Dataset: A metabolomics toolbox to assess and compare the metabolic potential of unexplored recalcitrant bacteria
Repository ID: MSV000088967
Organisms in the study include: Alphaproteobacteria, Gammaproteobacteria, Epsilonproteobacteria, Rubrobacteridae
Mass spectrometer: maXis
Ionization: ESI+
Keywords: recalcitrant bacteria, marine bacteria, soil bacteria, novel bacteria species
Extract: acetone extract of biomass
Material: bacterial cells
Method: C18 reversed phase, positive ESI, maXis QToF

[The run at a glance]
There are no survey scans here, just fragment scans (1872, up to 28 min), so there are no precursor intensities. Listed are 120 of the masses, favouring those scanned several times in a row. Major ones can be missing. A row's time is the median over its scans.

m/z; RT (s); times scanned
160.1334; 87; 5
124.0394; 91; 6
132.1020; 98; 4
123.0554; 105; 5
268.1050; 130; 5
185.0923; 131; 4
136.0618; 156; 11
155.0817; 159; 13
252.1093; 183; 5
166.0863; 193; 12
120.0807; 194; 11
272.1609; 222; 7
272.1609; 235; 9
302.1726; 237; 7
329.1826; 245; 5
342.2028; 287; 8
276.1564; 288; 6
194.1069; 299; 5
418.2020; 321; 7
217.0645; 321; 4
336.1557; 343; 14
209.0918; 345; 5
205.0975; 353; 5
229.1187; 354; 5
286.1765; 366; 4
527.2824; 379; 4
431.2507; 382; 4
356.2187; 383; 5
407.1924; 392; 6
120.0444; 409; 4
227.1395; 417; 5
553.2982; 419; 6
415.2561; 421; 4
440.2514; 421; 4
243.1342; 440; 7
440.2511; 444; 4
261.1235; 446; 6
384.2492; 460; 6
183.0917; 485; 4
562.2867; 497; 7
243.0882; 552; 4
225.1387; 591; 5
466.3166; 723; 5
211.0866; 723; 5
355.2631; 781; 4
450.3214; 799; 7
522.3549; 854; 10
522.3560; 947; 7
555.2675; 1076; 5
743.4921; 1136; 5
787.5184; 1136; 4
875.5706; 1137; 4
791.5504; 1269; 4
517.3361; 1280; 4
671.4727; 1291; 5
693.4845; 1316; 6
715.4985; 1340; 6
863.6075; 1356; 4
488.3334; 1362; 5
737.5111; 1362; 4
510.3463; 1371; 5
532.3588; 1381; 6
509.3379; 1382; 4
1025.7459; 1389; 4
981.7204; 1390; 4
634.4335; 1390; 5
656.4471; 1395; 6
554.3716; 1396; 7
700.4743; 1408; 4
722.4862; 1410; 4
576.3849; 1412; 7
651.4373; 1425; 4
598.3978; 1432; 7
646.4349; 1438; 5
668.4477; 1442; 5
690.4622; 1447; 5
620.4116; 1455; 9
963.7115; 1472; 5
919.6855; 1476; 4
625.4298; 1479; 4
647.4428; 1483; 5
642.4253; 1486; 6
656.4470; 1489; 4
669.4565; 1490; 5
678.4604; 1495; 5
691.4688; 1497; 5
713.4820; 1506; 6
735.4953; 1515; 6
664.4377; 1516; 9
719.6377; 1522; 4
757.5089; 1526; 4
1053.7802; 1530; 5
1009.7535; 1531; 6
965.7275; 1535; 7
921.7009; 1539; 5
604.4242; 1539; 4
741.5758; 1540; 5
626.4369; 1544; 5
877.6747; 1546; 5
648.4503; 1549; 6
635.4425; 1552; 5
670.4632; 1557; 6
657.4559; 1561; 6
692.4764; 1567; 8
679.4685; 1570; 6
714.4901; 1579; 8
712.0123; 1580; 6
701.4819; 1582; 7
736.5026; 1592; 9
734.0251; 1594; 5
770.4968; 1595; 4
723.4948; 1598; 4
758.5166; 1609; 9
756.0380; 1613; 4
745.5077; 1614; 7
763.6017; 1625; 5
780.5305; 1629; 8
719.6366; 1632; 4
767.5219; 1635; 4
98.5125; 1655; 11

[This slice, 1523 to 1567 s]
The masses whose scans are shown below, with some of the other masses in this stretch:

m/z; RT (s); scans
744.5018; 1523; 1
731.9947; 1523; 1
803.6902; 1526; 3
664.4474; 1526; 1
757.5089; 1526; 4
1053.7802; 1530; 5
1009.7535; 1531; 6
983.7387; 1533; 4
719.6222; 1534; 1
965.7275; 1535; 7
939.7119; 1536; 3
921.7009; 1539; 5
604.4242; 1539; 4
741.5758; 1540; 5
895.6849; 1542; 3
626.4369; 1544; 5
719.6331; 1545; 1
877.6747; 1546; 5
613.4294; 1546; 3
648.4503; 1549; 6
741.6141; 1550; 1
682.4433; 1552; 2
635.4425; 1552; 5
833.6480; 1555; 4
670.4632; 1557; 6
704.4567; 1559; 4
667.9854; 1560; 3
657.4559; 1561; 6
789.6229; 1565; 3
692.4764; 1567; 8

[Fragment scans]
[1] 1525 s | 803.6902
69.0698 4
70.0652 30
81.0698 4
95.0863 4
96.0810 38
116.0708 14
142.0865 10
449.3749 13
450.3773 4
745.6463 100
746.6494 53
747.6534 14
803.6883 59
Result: Fragments with one fitting formula: 116.0708 C5H10NO2+, 96.0810 C6H10N+, 70.0652 C4H8N+. Commonly read as 70.0652 (proline immonium), though other structures fit.

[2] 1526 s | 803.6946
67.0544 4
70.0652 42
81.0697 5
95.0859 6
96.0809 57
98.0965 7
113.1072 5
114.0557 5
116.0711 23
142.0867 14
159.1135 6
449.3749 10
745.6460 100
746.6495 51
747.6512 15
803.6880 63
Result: Fragments with one fitting formula: 116.0711 C5H10NO2+, 114.0557 C5H8NO2+, 98.0965 C6H12N+, 96.0809 C6H10N+, 95.0859 C7H11+, 81.0697 C6H9+, 70.0652 C4H8N+. Commonly read as 70.0652 (proline immonium), though other structures fit.

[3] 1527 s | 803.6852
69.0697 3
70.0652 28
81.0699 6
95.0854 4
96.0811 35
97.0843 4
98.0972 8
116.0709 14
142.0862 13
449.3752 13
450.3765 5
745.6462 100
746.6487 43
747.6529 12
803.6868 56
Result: Fragments with one fitting formula: 116.0709 C5H10NO2+, 98.0972 C6H12N+, 96.0811 C6H10N+, 81.0699 C6H9+, 70.0652 C4H8N+. Commonly read as 70.0652 (proline immonium), though other structures fit.

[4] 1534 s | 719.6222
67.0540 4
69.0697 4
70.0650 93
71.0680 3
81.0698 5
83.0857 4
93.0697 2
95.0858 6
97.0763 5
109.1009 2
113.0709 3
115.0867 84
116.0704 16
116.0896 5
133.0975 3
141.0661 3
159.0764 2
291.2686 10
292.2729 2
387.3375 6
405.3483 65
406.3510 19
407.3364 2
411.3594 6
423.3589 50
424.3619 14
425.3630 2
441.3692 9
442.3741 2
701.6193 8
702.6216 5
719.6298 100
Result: Ion C44H83N2O5+, likely [M+H]+ of C44H82N2O5; structure open. (p = 0.96). Likely class: Carboxylic acids and derivatives.
Peak assignments: m/z 67.0540 C5H7+; m/z 70.0650 C4H8N+; m/z 81.0698 C6H9+; m/z 83.0857 C6H11+; m/z 95.0858 C7H11+; m/z 97.0763 C5H9N2+; m/z 115.0867 C5H11N2O+; m/z 116.0704 C5H10NO2+; m/z 291.2686 C20H35O+; m/z 387.3375 C25H43N2O+; m/z 405.3483 C25H45N2O2+; m/z 411.3594 C24H47N2O3+; m/z 423.3589 C25H47N2O3+; m/z 441.3692 C25H49N2O4+; m/z 701.6193 C44H81N2O4+ loss of H2O; m/z 719.6298 C44H83N2O5+ (precursor)
Possible structures for C44H82N2O5 [M+H]+ (probability): CCCCCCCCC=CC(CCCCCCCCC(=O)NC(CCCN)C(=O)O)OC(=O)CCCCCCCC=CCCCCCCCCC 13%; CCCCCCCCC=CCCCCCCCC(CC(=O)NC(CCCN)C(=O)O)OC(=O)CCCCCCCC=CCCCCCCCCC (in silico) 6%; not listed 81%

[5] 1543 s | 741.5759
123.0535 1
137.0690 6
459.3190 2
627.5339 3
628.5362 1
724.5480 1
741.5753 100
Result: Losses from the precursor: NH3 to 724.5480. Tentative formulas, best first: C45H77N2O6+ 0.28; C43H78N2NaO6+ 0.19; C40H77N4O8+ 0.10.

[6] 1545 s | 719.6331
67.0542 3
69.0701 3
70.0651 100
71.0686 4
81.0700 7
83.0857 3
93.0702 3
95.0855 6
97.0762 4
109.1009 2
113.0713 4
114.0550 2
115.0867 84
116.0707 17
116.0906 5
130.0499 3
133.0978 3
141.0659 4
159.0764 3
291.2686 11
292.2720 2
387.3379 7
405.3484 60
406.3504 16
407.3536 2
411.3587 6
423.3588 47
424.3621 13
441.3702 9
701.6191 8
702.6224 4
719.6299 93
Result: Ion C44H83N2O5+, likely [M+H]+ of C44H82N2O5; structure open. (p = 0.96). Likely class: Carboxylic acids and derivatives.
Peak assignments: m/z 70.0651 C4H8N+; m/z 81.0700 C6H9+; m/z 95.0855 C7H11+; m/z 97.0762 C5H9N2+; m/z 115.0867 C5H11N2O+; m/z 116.0707 C5H10NO2+; m/z 291.2686 C20H35O+; m/z 387.3379 C25H43N2O+; m/z 405.3484 C25H45N2O2+; m/z 411.3587 C24H47N2O3+; m/z 423.3588 C25H47N2O3+; m/z 441.3702 C25H49N2O4+; m/z 701.6191 C44H81N2O4+ loss of H2O; m/z 719.6299 C44H83N2O5+ (precursor)
Possible structures for C44H82N2O5 [M+H]+ (probability): CCCCCCCCC=CC(CCCCCCCCC(=O)NC(CCCN)C(=O)O)OC(=O)CCCCCCCC=CCCCCCCCCC 13%; CCCCCCCCC=CCCCCCCCC(CC(=O)NC(CCCN)C(=O)O)OC(=O)CCCCCCCC=CCCCCCCCCC (in silico) 6%; not listed 81%

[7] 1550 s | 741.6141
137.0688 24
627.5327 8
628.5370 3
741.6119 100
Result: [M+Na]+ of C44H82N2O5; a weak lead is CCCCCCCC=CCC=CCCCCCCCCCCCCCC(=O)OC(CCCCCC)CCCCCC(=O)NC(CCCN)C(=O)O or something close to it. (p = 0.52). Likely class: Carboxylic acids and derivatives. Another ion of the same compound would help confirm this.
Peak assignments: m/z 137.0688 C5H10N2NaO+; m/z 741.6119 C44H82N2NaO5+ (precursor)

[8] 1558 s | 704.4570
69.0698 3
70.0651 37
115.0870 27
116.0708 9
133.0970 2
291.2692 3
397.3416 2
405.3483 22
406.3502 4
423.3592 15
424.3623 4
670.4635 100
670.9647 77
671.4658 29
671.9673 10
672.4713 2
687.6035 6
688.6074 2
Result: Fragments with one fitting formula: 116.0708 C5H10NO2+, 115.0870 C5H11N2O+, 70.0651 C4H8N+. Commonly read as 70.0651 (proline immonium), though other structures fit.

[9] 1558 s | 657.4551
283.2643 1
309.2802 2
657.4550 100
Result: [M+Na]+ of C34H66O10; probably CCCCCCCCC=CCCCCCCCC(=O)OCCOCCOCCOCCOCCOCCOCCOCCO or a near isomer. (p = 0.71).
Peak assignments: m/z 283.2643 C18H35O2+; m/z 309.2802 C20H37O2+; m/z 657.4550 C34H66NaO10+ (precursor)

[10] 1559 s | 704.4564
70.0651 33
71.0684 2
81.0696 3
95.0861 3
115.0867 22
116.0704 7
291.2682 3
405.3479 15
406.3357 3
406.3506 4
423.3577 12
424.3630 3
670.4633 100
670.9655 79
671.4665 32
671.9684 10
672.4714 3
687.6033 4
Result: Fragments with one fitting formula: 116.0704 C5H10NO2+, 115.0867 C5H11N2O+, 70.0651 C4H8N+. Commonly read as 70.0651 (proline immonium), though other structures fit.

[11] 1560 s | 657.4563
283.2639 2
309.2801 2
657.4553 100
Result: [M+Na]+ of C34H66O10; probably CCCCCCCCC=CCCCCCCCC(=O)OCCOCCOCCOCCOCCOCCOCCOCCO or a near isomer. (p = 0.71).
Peak assignments: m/z 283.2639 C18H35O2+; m/z 309.2801 C20H37O2+; m/z 657.4553 C34H66NaO10+ (precursor)

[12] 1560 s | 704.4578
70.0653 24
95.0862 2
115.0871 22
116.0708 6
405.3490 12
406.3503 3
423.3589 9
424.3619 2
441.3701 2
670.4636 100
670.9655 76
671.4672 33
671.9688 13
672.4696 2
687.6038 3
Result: Fragments with one fitting formula: 116.0708 C5H10NO2+, 115.0871 C5H11N2O+, 70.0653 C4H8N+. Commonly read as 70.0653 (proline immonium), though other structures fit.

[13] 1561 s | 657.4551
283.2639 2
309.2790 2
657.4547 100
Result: [M+Na]+ of C34H66O10; probably CCCCCCCCC=CCCCCCCCC(=O)OCCOCCOCCOCCOCCOCCOCCOCCO or a near isomer. (p = 0.71).
Peak assignments: m/z 283.2639 C18H35O2+; m/z 657.4547 C34H66NaO10+ (precursor)

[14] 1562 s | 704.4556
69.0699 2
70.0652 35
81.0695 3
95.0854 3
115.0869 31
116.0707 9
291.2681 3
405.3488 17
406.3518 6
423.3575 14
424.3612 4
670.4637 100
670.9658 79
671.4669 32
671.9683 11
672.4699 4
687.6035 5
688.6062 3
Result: Losses from the precursor: H2S to 670.4637. Fragments with one fitting formula: 116.0707 C5H10NO2+, 115.0869 C5H11N2O+, 70.0652 C4H8N+. Commonly read as 70.0652 (proline immonium), though other structures fit.

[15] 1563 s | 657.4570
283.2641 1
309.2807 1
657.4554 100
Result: [M+Na]+ of C34H66O10; probably CCCCCCCCC=CCCCCCCCC(=O)OCCOCCOCCOCCOCCOCCOCCOCCO or a near isomer. (p = 0.71).
Peak assignments: m/z 283.2641 C18H35O2+; m/z 309.2807 C20H37O2+; m/z 657.4554 C34H66NaO10+ (precursor)

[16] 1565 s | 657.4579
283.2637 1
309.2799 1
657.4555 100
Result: [M+Na]+ of C34H66O10; probably CCCCCCCCC=CCCCCCCCC(=O)OCCOCCOCCOCCOCCOCCOCCOCCO or a near isomer. (p = 0.71).
Peak assignments: m/z 283.2637 C18H35O2+; m/z 309.2799 C20H37O2+; m/z 657.4555 C34H66NaO10+ (precursor)

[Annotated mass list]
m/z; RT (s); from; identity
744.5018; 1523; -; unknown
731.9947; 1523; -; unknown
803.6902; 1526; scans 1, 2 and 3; unknown
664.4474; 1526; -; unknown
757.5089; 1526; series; probably an ethoxylated polymer, in a series with steps of C2H4O
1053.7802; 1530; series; probably an ethoxylated polymer, in a series with steps of C2H4O
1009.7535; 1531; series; probably an ethoxylated polymer, in a series with steps of C2H4O
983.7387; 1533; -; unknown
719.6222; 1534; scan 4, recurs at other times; probably C44H82N2O5 [M+H]+ (perhaps background, or a peak's tail)
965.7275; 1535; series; probably an ethoxylated polymer, in a series with steps of C2H4O
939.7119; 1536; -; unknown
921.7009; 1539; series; probably an ethoxylated polymer, in a series with steps of C2H4O
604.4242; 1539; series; probably an ethoxylated polymer, in a series with steps of C2H4O
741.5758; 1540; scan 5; unknown
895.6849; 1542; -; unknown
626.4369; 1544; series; probably an ethoxylated polymer, in a series with steps of C2H4O
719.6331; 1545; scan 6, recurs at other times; probably C44H82N2O5 [M+H]+ (perhaps background, or a peak's tail)
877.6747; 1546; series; probably an ethoxylated polymer, in a series with steps of C2H4O
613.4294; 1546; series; probably an ethoxylated polymer, in a series with steps of C2H4O
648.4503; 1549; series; probably an ethoxylated polymer, in a series with steps of C2H4O
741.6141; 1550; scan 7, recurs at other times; tentatively CCCCCCCC=CCC=CCCCCCCCCCCCCCC(=O)OC(CCCCCC)CCCCCC(=O)NC(CCCN)C(=O)O or an isomer, C44H82N2O5 [M+Na]+ (perhaps background, or a peak's tail)
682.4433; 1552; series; probably an ethoxylated polymer, in a series with steps of C2H4O
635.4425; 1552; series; probably an ethoxylated polymer, in a series with steps of C2H4O
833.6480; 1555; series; probably an ethoxylated polymer, in a series with steps of C2H4O
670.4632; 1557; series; probably an ethoxylated polymer, in a series with steps of C2H4O
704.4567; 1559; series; probably an ethoxylated polymer, in a series with steps of C2H4O
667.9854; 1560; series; probably an ethoxylated polymer, in a series with steps of C2H4O
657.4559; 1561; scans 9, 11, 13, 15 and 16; likely CCCCCCCCC=CCCCCCCCC(=O)OCCOCCOCCOCCOCCOCCOCCOCCO or an isomer, C34H66O10 [M+Na]+, usually a lab contaminant
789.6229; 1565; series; probably an ethoxylated polymer, in a series with steps of C2H4O
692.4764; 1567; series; probably an ethoxylated polymer, in a series with steps of C2H4O